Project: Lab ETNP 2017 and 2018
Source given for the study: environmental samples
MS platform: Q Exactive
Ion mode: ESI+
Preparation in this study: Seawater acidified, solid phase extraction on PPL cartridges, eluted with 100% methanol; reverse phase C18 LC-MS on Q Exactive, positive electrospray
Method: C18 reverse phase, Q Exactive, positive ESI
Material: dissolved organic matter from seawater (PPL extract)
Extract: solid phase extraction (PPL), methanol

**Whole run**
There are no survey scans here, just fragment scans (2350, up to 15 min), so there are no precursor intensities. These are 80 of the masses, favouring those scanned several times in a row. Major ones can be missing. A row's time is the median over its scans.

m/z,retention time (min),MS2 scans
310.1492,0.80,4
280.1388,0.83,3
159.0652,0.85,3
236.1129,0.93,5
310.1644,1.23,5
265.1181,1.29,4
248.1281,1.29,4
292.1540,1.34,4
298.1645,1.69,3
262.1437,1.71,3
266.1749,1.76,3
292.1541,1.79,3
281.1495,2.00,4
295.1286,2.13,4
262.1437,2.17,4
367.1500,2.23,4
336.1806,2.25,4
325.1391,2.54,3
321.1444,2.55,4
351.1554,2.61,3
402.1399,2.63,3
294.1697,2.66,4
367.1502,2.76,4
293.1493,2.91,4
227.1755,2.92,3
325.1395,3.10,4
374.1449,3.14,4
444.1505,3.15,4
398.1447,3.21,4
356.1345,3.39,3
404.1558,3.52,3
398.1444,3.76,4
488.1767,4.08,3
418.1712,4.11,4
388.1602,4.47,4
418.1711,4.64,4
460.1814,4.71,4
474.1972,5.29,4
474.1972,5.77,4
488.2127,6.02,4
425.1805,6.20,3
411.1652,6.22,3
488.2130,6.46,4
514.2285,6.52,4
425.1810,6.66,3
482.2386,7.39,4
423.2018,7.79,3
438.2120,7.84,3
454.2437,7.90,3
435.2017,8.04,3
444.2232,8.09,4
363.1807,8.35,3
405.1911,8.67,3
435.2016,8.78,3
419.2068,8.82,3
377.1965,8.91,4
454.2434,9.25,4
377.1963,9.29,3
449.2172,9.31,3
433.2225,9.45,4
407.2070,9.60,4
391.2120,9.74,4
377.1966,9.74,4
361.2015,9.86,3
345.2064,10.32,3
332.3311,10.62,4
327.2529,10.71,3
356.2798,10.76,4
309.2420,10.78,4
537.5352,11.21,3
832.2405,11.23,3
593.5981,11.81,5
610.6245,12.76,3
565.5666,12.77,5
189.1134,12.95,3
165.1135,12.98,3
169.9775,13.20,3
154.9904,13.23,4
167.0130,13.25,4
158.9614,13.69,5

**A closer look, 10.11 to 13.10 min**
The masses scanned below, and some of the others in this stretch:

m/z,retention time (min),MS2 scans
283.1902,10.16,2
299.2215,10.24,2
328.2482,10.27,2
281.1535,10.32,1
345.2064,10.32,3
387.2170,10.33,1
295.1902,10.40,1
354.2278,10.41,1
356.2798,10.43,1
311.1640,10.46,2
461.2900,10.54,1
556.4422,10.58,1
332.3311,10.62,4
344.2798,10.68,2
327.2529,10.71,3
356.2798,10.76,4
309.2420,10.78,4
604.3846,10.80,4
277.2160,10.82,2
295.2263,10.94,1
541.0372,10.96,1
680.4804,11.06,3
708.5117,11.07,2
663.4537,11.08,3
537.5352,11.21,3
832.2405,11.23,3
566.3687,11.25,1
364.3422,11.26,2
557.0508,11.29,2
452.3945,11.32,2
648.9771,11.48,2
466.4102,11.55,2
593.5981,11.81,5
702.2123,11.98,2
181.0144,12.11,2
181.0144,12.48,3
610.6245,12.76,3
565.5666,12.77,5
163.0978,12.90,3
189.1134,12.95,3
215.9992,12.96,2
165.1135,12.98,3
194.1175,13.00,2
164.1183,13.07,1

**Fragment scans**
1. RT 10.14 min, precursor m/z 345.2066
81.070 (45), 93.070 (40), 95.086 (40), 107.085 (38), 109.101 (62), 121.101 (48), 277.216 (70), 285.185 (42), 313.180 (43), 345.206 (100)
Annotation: Composition C21H29O4+; not identified further.
Assigned peaks: 345.206 = precursor; 313.180 = C20H25O3+ (loss of CH4O); 285.185 = C19H25O2+ (loss of C2H4O2); 121.101 = C9H13+; 109.101 = C8H13+; 107.085 = C8H11+; 95.086 = C7H11+; 93.070 = C7H9+; 81.070 = C6H9+

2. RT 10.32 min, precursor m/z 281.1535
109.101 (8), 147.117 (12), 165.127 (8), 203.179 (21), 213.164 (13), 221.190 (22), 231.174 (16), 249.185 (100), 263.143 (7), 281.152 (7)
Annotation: Ion formula probably C19H21O2+. Much of the strong signal is not assigned to this ion.

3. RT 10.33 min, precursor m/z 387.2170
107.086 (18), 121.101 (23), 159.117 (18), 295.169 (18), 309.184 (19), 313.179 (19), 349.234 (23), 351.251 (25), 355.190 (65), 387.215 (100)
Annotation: Composition C23H31O5+; not identified further.
Assigned peaks: 387.215 = precursor; 355.190 = C22H27O4+ (loss of CH4O); 313.179 = C20H25O3+ (loss of C3H6O2); 309.184 = C21H25O2+ (loss of C2H6O3); 295.169 = C20H23O2+ (loss of C3H8O3); 159.117 = C12H15+; 121.101 = C9H13+; 107.086 = C8H11+

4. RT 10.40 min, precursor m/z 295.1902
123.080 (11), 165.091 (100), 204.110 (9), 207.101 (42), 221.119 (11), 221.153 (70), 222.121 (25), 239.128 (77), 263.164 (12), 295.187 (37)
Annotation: C17H27O4+; most likely C17H26O4 as [M+H]+. No structure assigned.
Assigned peaks: 295.187 = precursor; 263.164 = C16H23O3+ (loss of CH4O); 239.128 = C13H19O4+ (loss of C4H8); 221.153 = C14H21O2+ (loss of C3H6O2); 207.101 = C12H15O3+ (loss of C5H12O); 165.091 = C10H13O2+ (loss of C7H14O2); 123.080 = C8H11O+ (loss of C9H16O3)

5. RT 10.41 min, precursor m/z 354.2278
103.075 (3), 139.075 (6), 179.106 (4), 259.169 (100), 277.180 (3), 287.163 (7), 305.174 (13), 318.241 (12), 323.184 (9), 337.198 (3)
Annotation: C19H32NO5+; most likely C19H28O5 as [M+NH4]+. No structure assigned.
Assigned peaks: 323.184 = C18H27O5+ (loss of CH5N); 305.174 = C18H25O4+; 287.163 = C18H23O3+; 259.169 = C17H23O2+; 139.075 = C8H11O2+

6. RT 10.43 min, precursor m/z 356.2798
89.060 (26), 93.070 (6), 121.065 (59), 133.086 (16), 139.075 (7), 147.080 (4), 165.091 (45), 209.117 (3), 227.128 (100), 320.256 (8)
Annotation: Tentatively CC(C)(C)CC(C)(C)c1ccc(OCCOCCOCCO)cc1 (C20H34O4, [M+NH4]+).
Assigned peaks: 227.128 = C12H19O4+ (loss of C8H19N); 165.091 = C10H13O2+; 139.075 = C8H11O2+; 121.065 = C8H9O+; 93.070 = C7H9+
Chance of each structure for C20H34O4 [M+NH4]+: 0.64 CC(C)(C)CC(C)(C)c1ccc(OCCOCCOCCO)cc1; 0.06 CCCCCC(C)(C)c1ccc(OCCOCCOCCO)cc1; 0.30 something else

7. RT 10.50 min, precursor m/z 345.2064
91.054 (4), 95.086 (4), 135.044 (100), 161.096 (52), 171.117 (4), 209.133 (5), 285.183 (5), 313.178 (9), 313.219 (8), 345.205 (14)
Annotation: Composition C21H29O4+; not identified further.
Assigned peaks: 345.205 = precursor; 285.183 = C19H25O2+ (loss of C2H4O2); 209.133 = C16H17+ (loss of C5H12O4); 161.096 = C11H13O+ (loss of C10H16O3); 135.044 = C8H7O2+

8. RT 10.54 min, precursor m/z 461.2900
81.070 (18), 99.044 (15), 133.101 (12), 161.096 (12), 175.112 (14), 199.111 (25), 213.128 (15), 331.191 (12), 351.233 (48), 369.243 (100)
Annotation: C27H41O6+; most likely C27H40O6 as [M+H]+. No structure assigned.
Assigned peaks: 369.243 = C24H33O3+ (loss of C3H8O3); 351.233 = C24H31O2+; 331.191 = C20H27O4+ (loss of C7H14O2); 213.128 = C15H17O+; 199.111 = C14H15O+; 175.112 = C12H15O+; 161.096 = C11H13O+; 133.101 = C10H13+; 99.044 = C5H7O2+; 81.070 = C6H9+

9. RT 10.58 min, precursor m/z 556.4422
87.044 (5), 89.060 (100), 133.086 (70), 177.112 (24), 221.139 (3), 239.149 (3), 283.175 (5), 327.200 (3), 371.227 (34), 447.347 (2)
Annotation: [M+NH4]+ of C28H58O9; probably Octaethylene glycol monododecyl ether, CCCCCCCCCCCCOCCOCCOCCOCCOCCOCCOCCOCCO or a near isomer.
Assigned peaks: 371.227 = C16H35O9+ (loss of C12H27N); 283.175 = C12H27O7+; 177.112 = C8H17O4+; 133.086 = C6H13O3+; 89.060 = C4H9O2+; 87.044 = C4H7O2+

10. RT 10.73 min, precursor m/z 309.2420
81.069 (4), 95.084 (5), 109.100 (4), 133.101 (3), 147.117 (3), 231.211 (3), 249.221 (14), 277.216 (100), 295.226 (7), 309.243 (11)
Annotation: A weak lead: FA 18:3;O methyl ester, C19H32O3, [M+H]+.
Assigned peaks: 309.243 = precursor; 295.226 = C18H31O3+ (loss of CH2); 277.216 = C18H29O2+ (loss of CH4O); 249.221 = C17H29O+ (loss of C2H4O2)

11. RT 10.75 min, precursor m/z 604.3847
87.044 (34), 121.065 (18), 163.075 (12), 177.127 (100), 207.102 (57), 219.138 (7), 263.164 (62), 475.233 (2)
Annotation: Likely Cc1cc(CCC(=O)OCCOCCOCCOC(=O)CCc2cc(C)c(O)c(C(C)(C)C)c2)cc(C(C)(C)C)c1O (C34H50O8, [M+NH4]+). Class: Benzene and substituted derivatives.
Assigned peaks: 263.164 = C16H23O3+ (*CCOC(=O)CCc1cc(C)c(O)c(C(C)(C)C)c1); 219.138 = C14H19O2+ (*C(=O)CCc1cc(C)c(O)c(C(C)(C)C)c1); 207.102 = C12H15O3+; 177.127 = C12H17O+ (*Cc1cc(C)c(O)c(C(C)(C)C)c1); 163.075 = C10H11O2+; 121.065 = C8H9O+; 87.044 = C4H7O2+
Chance of each structure for C34H50O8 [M+NH4]+: 0.85 Cc1cc(CCC(=O)OCCOCCOCCOC(=O)CCc2cc(C)c(O)c(C(C)(C)C)c2)cc(C(C)(C)C)c1O; 0.15 something else

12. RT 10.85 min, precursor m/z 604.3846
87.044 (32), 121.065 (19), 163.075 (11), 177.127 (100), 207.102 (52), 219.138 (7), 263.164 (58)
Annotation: Likely Cc1cc(CCC(=O)OCCOCCOCCOC(=O)CCc2cc(C)c(O)c(C(C)(C)C)c2)cc(C(C)(C)C)c1O (C34H50O8, [M+NH4]+).
Assigned peaks: 263.164 = C16H23O3+ (*CCOC(=O)CCc1cc(C)c(O)c(C(C)(C)C)c1); 219.138 = C14H19O2+ (*C(=O)CCc1cc(C)c(O)c(C(C)(C)C)c1); 207.102 = C12H15O3+; 177.127 = C12H17O+ (*Cc1cc(C)c(O)c(C(C)(C)C)c1); 163.075 = C10H11O2+; 121.065 = C8H9O+; 87.044 = C4H7O2+
Chance of each structure for C34H50O8 [M+NH4]+: 0.85 Cc1cc(CCC(=O)OCCOCCOCCOC(=O)CCc2cc(C)c(O)c(C(C)(C)C)c2)cc(C(C)(C)C)c1O; 0.15 something else

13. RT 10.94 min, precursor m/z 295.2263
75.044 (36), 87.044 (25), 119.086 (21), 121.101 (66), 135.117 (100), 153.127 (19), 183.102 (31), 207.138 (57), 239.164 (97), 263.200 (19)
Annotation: C18H31O3+; most likely C18H32O4 as [M+H-H2O]+. No structure assigned. A better scan would help confirm this.
Assigned peaks: 263.200 = C17H27O2+ (loss of CH4O); 239.164 = C14H23O3+ (loss of C4H8); 207.138 = C13H19O2+ (loss of C5H12O); 183.102 = C10H15O3+ (loss of C8H16); 153.127 = C10H17O+ (loss of C8H14O2); 135.117 = C10H15+ (loss of C8H16O3); 121.101 = C9H13+ (loss of C9H18O3); 119.086 = C9H11+ (loss of C9H20O3); 87.044 = C4H7O2+; 75.044 = C3H7O2+

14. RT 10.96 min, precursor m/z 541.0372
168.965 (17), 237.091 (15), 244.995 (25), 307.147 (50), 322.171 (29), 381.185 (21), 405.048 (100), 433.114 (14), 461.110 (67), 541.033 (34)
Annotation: C27H27Br2O2+; most likely C27H26Br2O2 as [M+H]+. No structure assigned.
Assigned peaks: 541.033 = precursor; 461.110 = C27H26BrO2+ (loss of HBr); 433.114 = C26H26BrO+ (loss of CHBrO); 405.048 = C23H18BrO2+ (loss of C4H9Br); 244.995 = C13H10Br+; 237.091 = C16H13O2+; 168.965 = C7H6Br+

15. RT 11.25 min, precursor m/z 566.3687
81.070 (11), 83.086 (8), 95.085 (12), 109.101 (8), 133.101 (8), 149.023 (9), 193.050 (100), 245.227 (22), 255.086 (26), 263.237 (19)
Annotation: C31H52NO8+; most likely C31H48O8 as [M+NH4]+. No structure assigned.
Assigned peaks: 263.237 = C18H31O+; 255.086 = C12H15O6+; 245.227 = C18H29+; 193.050 = C10H9O4+; 149.023 = C8H5O3+; 133.101 = C10H13+; 109.101 = C8H13+; 95.085 = C7H11+; 83.086 = C6H11+; 81.070 = C6H9+

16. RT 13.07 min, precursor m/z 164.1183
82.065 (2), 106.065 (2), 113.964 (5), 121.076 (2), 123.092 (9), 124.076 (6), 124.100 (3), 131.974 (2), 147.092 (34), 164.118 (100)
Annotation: C9H14N3+; most likely C9H13N3 as [M+H]+. No structure assigned.
Assigned peaks: 164.118 = precursor; 147.092 = C9H11N2+ (loss of NH3); 123.092 = C7H11N2+ (loss of C2H3N); 121.076 = C7H9N2+ (loss of C2H5N); 106.065 = C7H8N+ (loss of C2H6N2); 82.065 = C5H8N+ (loss of C4H6N2)

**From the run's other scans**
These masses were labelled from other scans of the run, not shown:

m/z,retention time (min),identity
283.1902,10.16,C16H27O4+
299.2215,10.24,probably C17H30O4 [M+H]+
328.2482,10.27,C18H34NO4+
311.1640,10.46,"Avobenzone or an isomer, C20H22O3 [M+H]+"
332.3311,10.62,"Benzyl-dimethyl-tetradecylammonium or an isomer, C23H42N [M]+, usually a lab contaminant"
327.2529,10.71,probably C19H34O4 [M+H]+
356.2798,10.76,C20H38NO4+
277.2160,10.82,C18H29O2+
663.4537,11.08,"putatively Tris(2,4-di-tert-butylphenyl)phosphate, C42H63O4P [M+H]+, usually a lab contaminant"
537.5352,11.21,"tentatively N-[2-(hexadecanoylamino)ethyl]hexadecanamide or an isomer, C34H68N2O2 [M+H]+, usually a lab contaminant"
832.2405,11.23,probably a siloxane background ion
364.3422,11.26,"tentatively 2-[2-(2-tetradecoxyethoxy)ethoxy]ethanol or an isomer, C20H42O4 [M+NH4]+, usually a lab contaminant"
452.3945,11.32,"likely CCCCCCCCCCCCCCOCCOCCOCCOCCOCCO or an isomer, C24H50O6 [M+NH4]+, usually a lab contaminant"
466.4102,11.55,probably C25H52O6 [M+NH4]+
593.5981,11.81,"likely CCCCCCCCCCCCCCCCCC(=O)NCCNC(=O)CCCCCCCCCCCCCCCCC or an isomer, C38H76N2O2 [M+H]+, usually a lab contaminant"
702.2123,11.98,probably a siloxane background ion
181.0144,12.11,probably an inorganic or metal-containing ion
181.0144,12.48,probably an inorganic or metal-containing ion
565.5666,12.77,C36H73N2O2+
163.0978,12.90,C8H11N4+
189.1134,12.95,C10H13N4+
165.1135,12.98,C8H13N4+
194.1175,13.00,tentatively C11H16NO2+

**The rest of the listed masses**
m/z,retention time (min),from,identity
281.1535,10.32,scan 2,tentatively C19H21O2+ (the spectrum may be mixed)
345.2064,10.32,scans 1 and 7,C21H29O4+
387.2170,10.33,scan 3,C23H31O5+
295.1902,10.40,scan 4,probably C17H26O4 [M+H]+
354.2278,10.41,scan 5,probably C19H28O5 [M+NH4]+
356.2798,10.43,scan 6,"tentatively CC(C)(C)CC(C)(C)c1ccc(OCCOCCOCCO)cc1, C20H34O4 [M+NH4]+, usually a lab contaminant"
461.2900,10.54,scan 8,probably C27H40O6 [M+H]+
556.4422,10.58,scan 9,"likely Octaethylene glycol monododecyl ether or an isomer, C28H58O9 [M+NH4]+, usually a lab contaminant"
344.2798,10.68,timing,probably [M+NH4]+ of the molecule that gives 327.2529 (C19H34O4)
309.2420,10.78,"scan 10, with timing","tentatively FA 18:3;O methyl ester, C19H32O3 [M+H]+, though it may just be [M+H-H2O]+ of the molecule that gives 327.2529 (C19H34O4)"
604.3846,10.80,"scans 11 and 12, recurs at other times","likely Cc1cc(CCC(=O)OCCOCCOCCOC(=O)CCc2cc(C)c(O)c(C(C)(C)C)c2)cc(C(C)(C)C)c1O, C34H50O8 [M+NH4]+, usually a lab contaminant (perhaps background, or a peak's tail)"
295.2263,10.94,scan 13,probably C18H32O4 [M+H-H2O]+
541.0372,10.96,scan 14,probably C27H26Br2O2 [M+H]+
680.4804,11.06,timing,"probably [M+NH4]+ of the molecule that gives 663.4537 (putatively Tris(2,4-di-tert-butylphenyl)phosphate), usually a lab contaminant"
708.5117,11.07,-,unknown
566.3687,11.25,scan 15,probably C31H48O8 [M+NH4]+
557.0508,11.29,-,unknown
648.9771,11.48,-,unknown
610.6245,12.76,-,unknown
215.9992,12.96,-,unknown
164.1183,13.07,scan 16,probably C9H13N3 [M+H]+

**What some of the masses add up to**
- At 10.71 min, 2 masses probably come from one molecule, C19H34O4: 327.2529 [M+H]+ and 344.2798 [M+NH4]+.
- At 11.08 min, 2 masses probably come from one molecule, putatively Tris(2,4-di-tert-butylphenyl)phosphate (C42H63O4P), usually a lab contaminant: 663.4537 [M+H]+ and 680.4804 [M+NH4]+.